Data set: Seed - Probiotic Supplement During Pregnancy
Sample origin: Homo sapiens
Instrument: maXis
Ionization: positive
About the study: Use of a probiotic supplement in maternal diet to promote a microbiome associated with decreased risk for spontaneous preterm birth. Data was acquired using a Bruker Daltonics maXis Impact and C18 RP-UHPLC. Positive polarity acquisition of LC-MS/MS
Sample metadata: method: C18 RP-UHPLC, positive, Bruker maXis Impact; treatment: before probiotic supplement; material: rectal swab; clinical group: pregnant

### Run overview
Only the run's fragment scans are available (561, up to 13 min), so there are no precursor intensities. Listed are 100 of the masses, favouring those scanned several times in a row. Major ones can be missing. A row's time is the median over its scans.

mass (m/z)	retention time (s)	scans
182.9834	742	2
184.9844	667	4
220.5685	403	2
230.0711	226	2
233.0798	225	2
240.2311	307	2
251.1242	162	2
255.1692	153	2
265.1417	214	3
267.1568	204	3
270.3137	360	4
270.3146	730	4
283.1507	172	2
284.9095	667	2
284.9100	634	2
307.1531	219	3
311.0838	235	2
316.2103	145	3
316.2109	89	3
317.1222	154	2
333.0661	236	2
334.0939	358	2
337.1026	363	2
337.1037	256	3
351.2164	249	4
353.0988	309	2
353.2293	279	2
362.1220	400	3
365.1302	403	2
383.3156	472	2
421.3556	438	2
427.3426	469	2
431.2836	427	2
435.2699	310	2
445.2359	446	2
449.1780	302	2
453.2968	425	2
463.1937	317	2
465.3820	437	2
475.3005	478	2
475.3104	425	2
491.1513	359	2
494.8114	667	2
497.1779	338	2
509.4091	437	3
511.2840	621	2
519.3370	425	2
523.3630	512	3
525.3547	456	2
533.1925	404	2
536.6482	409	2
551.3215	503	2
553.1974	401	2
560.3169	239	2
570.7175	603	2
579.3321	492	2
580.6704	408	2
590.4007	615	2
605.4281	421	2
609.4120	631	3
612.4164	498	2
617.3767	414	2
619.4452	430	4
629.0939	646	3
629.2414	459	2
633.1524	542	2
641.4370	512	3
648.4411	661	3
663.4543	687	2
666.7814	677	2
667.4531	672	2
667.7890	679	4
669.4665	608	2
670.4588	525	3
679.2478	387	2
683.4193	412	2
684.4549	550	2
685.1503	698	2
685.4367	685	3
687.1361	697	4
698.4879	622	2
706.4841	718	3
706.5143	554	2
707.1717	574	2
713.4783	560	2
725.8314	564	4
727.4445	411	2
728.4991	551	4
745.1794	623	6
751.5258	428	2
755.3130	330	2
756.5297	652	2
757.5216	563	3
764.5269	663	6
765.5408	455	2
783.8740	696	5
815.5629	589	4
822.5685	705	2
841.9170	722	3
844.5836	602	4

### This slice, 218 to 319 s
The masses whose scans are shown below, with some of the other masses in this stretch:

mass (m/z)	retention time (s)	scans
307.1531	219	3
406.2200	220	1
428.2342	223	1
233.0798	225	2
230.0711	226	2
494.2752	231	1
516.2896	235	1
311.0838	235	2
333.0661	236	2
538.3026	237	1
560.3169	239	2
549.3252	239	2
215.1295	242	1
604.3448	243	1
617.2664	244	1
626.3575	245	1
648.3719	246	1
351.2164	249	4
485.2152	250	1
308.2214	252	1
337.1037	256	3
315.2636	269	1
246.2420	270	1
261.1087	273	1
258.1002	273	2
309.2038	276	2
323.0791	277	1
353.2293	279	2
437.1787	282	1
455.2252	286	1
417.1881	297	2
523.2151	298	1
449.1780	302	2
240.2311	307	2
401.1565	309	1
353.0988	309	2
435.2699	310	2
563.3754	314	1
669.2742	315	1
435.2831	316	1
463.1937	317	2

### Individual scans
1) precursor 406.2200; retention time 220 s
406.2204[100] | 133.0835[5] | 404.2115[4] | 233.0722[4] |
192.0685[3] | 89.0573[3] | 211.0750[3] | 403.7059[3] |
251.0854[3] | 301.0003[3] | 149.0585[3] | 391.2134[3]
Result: Best ion formula, uncertain: C18H36N3O3S2+. Another ion of the same compound would help confirm this.

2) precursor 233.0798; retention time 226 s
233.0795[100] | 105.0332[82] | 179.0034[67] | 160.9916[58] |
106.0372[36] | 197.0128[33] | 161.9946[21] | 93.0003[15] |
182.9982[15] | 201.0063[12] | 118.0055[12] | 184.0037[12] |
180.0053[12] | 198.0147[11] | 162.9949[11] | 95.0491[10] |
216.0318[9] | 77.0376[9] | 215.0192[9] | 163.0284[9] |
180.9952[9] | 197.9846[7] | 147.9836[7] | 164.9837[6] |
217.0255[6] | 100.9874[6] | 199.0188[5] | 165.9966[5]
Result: Tentatively 2-(2-Hydroxyethoxy)ethyl benzoate, O=C(OCCOCCO)c1ccccc1 (C11H14O4, [M+Na]+). Some main peaks are unassigned, so the spectrum may be mixed.

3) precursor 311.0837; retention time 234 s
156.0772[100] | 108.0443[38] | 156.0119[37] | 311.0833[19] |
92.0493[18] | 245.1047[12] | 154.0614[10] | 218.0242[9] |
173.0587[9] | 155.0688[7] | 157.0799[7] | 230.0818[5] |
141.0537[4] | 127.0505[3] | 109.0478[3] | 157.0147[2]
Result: [M+H]+ of C12H14N4O4S; a weak lead is Sulfadimethoxine, COc1cc(NS(=O)(=O)c2ccc(N)cc2)nc(OC)n1 or something close to it. This scan alone may not settle the call.
Possible structures for C12H14N4O4S [M+H]+ (probability): Sulfadimethoxine, COc1cc(NS(=O)(=O)c2ccc(N)cc2)nc(OC)n1, p=0.40; Sulfadoxine, COc1ncnc(NS(=O)(=O)c2ccc(N)cc2)c1OC, p=0.10; sulphamoprine, COc1cc(OC)nc(NS(=O)(=O)c2ccc(N)cc2)n1, p=0.09; other, p=0.41
Peaks: 311.0833 = precursor; 245.1047 = C12H13N4O2+ (loss of H2O2S); 218.0242 = C6H8N3O4S+ (loss of C6H7N); 156.0772 = C6H10N3O2+; 156.0119 = C6H6NO2S+; 154.0614 = C6H8N3O2+; 108.0443 = C6H6NO+; 92.0493 = C6H6N+

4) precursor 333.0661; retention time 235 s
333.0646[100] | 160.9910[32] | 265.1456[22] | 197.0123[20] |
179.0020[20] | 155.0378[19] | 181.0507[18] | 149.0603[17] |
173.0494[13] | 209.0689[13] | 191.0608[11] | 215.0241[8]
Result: Comes out with scan 3, and the two masses fit one molecule, C12H14N4O4S, as [M+H]+ there and [M+Na]+ here. [M+Na]+ of C12H14N4O4S; probably Sulfadimethoxine, COc1cc(NS(=O)(=O)c2ccc(N)cc2)nc(OC)n1 or a near isomer. Another ion of the same compound would help confirm this.
Peaks: 333.0646 = precursor; 173.0494 = C5H9N4OS+; 149.0603 = C9H9O2+

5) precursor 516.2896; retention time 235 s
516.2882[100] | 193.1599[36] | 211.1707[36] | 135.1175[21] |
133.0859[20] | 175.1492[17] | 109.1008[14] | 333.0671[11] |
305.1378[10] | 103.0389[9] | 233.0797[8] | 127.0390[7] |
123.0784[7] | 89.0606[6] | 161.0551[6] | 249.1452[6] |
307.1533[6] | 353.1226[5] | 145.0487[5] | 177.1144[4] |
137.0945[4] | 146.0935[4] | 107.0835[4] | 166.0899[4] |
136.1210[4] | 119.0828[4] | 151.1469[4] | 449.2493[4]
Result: Low-mass fragments fit 103.0389 C4H7O3+, 89.0606 C4H9O2+.

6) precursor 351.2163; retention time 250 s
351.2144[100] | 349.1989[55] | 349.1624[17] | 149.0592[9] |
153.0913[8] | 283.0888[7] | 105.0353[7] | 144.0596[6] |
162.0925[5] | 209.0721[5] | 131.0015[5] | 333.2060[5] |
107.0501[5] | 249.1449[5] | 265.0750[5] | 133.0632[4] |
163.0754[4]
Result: Best ion formula, uncertain: C20H31O5+. This scan alone may not settle the call.

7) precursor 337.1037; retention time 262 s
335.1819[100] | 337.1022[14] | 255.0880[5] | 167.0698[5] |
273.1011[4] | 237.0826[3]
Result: Composition C18H18NaO5+; not identified further. Another ion of the same compound would help confirm this. Some main peaks are unassigned, so the spectrum may be mixed.

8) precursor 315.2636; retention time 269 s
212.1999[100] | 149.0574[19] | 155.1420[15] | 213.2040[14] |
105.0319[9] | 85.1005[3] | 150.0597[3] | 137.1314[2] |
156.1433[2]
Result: Tentatively 2-[3-(decanoylamino)propyl-dimethylazaniumyl]acetate, CCCCCCCCCC(=O)NCCC[N+](C)(C)CC(=O)[O-] (C17H34N2O3, [M+H]+).
Possible structures for C17H34N2O3 [M+H]+ (probability): 2-[3-(decanoylamino)propyl-dimethylazaniumyl]acetate, CCCCCCCCCC(=O)NCCC[N+](C)(C)CC(=O)[O-], p=0.51; other, p=0.49
Peaks: 212.1999 = C13H26NO+; 155.1420 = C10H19O+; 105.0319 = C7H5O+

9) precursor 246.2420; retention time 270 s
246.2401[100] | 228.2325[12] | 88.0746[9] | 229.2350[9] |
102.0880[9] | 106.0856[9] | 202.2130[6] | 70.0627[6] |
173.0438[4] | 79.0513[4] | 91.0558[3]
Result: Composition C14H32NO2+; not identified further. This scan alone may not settle the call.

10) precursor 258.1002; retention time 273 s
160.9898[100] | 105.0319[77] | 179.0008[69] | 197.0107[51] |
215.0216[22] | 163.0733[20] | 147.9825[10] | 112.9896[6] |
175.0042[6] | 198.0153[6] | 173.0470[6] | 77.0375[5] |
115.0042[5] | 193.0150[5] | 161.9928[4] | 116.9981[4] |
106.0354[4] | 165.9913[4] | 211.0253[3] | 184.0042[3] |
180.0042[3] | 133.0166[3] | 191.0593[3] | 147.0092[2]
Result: Likely metal adduct ion.

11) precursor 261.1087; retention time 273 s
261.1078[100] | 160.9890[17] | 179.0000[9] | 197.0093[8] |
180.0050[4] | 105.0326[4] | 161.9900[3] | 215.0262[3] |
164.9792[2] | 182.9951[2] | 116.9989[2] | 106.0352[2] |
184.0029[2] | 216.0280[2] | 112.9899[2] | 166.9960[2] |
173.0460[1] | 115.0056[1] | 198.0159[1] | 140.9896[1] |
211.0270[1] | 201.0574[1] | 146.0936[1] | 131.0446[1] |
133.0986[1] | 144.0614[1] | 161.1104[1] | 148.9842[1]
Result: Best ion formula, uncertain: C13H18NaO4+. Another ion of the same compound would help confirm this.

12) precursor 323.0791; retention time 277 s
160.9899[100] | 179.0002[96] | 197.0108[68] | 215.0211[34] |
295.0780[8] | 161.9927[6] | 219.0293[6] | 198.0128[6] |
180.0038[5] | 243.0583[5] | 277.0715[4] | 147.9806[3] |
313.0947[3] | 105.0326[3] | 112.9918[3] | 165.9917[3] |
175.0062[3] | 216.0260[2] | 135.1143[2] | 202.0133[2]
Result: Likely metal adduct ion.

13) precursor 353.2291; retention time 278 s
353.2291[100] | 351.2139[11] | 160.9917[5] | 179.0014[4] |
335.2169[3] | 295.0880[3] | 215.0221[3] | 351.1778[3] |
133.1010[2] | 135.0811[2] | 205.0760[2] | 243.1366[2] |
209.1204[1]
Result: Best ion formula, uncertain: C18H34NaO5+. This scan alone may not settle the call.

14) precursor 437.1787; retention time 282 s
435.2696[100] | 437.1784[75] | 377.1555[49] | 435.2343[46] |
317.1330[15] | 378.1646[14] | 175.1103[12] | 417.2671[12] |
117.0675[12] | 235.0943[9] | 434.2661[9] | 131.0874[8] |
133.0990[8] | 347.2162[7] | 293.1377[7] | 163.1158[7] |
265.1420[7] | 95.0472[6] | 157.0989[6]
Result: Ion C20H30NaO9+, likely [M+Na]+ of C20H30O9; structure open.

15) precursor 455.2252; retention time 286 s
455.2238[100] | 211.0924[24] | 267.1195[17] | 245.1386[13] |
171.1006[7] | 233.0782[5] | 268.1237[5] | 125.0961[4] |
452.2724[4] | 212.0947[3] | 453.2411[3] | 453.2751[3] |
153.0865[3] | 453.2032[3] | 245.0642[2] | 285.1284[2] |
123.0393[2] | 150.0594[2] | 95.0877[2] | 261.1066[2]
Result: Best ion formula, uncertain: C21H36NaO9+.
Peaks: 455.2238 = precursor; 285.1284 = C12H22NaO6+; 267.1195 = C12H20NaO5+; 233.0782 = C11H14NaO4+; 211.0924 = C9H16NaO4+; 125.0961 = C8H13O+

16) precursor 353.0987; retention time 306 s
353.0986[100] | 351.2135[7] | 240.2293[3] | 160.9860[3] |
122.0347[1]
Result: Best ion formula, uncertain: C18H18NaO6+. This scan alone may not settle the call.

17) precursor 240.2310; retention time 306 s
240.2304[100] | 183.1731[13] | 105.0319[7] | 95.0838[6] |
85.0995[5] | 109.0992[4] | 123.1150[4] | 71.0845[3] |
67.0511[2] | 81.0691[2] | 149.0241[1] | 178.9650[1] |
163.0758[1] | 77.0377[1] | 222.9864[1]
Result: Best ion formula, uncertain: C15H30NO+.
Peaks: 240.2304 = precursor; 183.1731 = C12H23O+ (loss of C3H7N); 95.0838 = C7H11+; 85.0995 = C6H13+; 81.0691 = C6H9+; 77.0377 = C6H5+; 71.0845 = C5H11+

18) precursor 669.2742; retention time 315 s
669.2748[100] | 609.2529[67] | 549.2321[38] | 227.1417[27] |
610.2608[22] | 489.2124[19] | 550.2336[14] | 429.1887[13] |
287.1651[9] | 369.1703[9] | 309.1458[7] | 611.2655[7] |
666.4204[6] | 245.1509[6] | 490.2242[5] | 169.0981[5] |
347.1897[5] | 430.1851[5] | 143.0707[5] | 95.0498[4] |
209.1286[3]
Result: Best ion formula, uncertain: C30H46NaO15+.
Peaks: 669.2748 = precursor; 609.2529 = C28H42NaO13+ (loss of C2H4O2); 489.2124 = C24H34NaO9+; 429.1887 = C22H30NaO7+; 369.1703 = C20H26NaO5+; 347.1897 = C20H27O5+; 245.1509 = C14H22NaO2+; 143.0707 = C7H11O3+; 95.0498 = C6H7O+

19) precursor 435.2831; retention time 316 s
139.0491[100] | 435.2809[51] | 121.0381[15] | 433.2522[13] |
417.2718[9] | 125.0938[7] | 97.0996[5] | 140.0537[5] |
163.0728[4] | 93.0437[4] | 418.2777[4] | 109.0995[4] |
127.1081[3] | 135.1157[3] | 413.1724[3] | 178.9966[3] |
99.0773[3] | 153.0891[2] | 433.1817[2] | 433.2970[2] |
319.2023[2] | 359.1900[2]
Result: Ion C24H39N2O5+, likely [M+H]+ of C24H38N2O5; structure open.
Peaks: 435.2809 = precursor; 417.2718 = C24H37N2O4+ (loss of H2O); 163.0728 = C5H11N2O4+; 139.0491 = C6H7N2O2+; 121.0381 = C6H5N2O+; 97.0996 = C7H13+

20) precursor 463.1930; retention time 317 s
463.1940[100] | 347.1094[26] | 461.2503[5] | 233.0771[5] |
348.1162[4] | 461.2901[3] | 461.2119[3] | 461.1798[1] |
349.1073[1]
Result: Ion C22H32NaO9+, likely [M+Na]+ of C22H32O9; structure open.
Peaks: 463.1940 = precursor; 347.1094 = C16H20NaO7+; 233.0771 = C11H14NaO4+

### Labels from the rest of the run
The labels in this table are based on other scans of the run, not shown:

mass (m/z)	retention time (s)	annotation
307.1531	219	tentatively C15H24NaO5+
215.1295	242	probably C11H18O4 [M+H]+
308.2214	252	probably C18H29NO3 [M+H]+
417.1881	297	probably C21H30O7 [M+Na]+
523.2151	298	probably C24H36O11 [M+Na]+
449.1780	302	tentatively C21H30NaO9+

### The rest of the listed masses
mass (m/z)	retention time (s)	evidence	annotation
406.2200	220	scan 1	tentatively C18H36N3O3S2+
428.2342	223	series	likely an ethoxylated polymer, in a series with steps of C2H4O
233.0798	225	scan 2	tentatively 2-(2-Hydroxyethoxy)ethyl benzoate, C11H14O4 [M+Na]+ (the spectrum may be mixed), usually a lab contaminant
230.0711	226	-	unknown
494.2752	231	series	likely an ethoxylated polymer, in a series with steps of C2H4O
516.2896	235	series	likely an ethoxylated polymer, in a series with steps of C2H4O
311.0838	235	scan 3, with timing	probably [M+H]+ of the molecule that gives 333.0661 (likely Sulfadimethoxine or an isomer), often an added standard
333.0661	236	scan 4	likely Sulfadimethoxine or an isomer, C12H14N4O4S [M+Na]+, often an added standard
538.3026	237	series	likely an ethoxylated polymer, in a series with steps of C2H4O
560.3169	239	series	likely an ethoxylated polymer, in a series with steps of C2H4O
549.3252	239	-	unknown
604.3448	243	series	likely an ethoxylated polymer, in a series with steps of C2H4O
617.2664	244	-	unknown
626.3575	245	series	likely an ethoxylated polymer, in a series with steps of C2H4O
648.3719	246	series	likely an ethoxylated polymer, in a series with steps of C2H4O
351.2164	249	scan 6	tentatively C20H31O5+
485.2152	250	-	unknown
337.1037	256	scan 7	probably C18H18NaO5+ (the spectrum may be mixed)
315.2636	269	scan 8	tentatively 2-[3-(decanoylamino)propyl-dimethylazaniumyl]acetate, C17H34N2O3 [M+H]+, usually a lab contaminant
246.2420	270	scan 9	probably C14H32NO2+
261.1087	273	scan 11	tentatively C13H18NaO4+
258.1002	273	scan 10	probably a metal adduct ion
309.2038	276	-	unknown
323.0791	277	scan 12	probably a metal adduct ion
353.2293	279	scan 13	tentatively C18H34NaO5+
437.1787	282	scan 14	probably C20H30O9 [M+Na]+
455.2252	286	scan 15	tentatively C21H36NaO9+
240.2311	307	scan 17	tentatively C15H30NO+
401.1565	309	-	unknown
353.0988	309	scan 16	tentatively C18H18NaO6+
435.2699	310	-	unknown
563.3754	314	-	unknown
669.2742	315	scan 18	tentatively C30H46NaO15+
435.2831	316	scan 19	probably C24H38N2O5 [M+H]+
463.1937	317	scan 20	probably C22H32O9 [M+Na]+

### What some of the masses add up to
- At 236 s, 2 masses probably come from one molecule, likely Sulfadimethoxine or an isomer (C12H14N4O4S), often an added standard: 333.0661 [M+Na]+ and 311.0838 [M+H]+.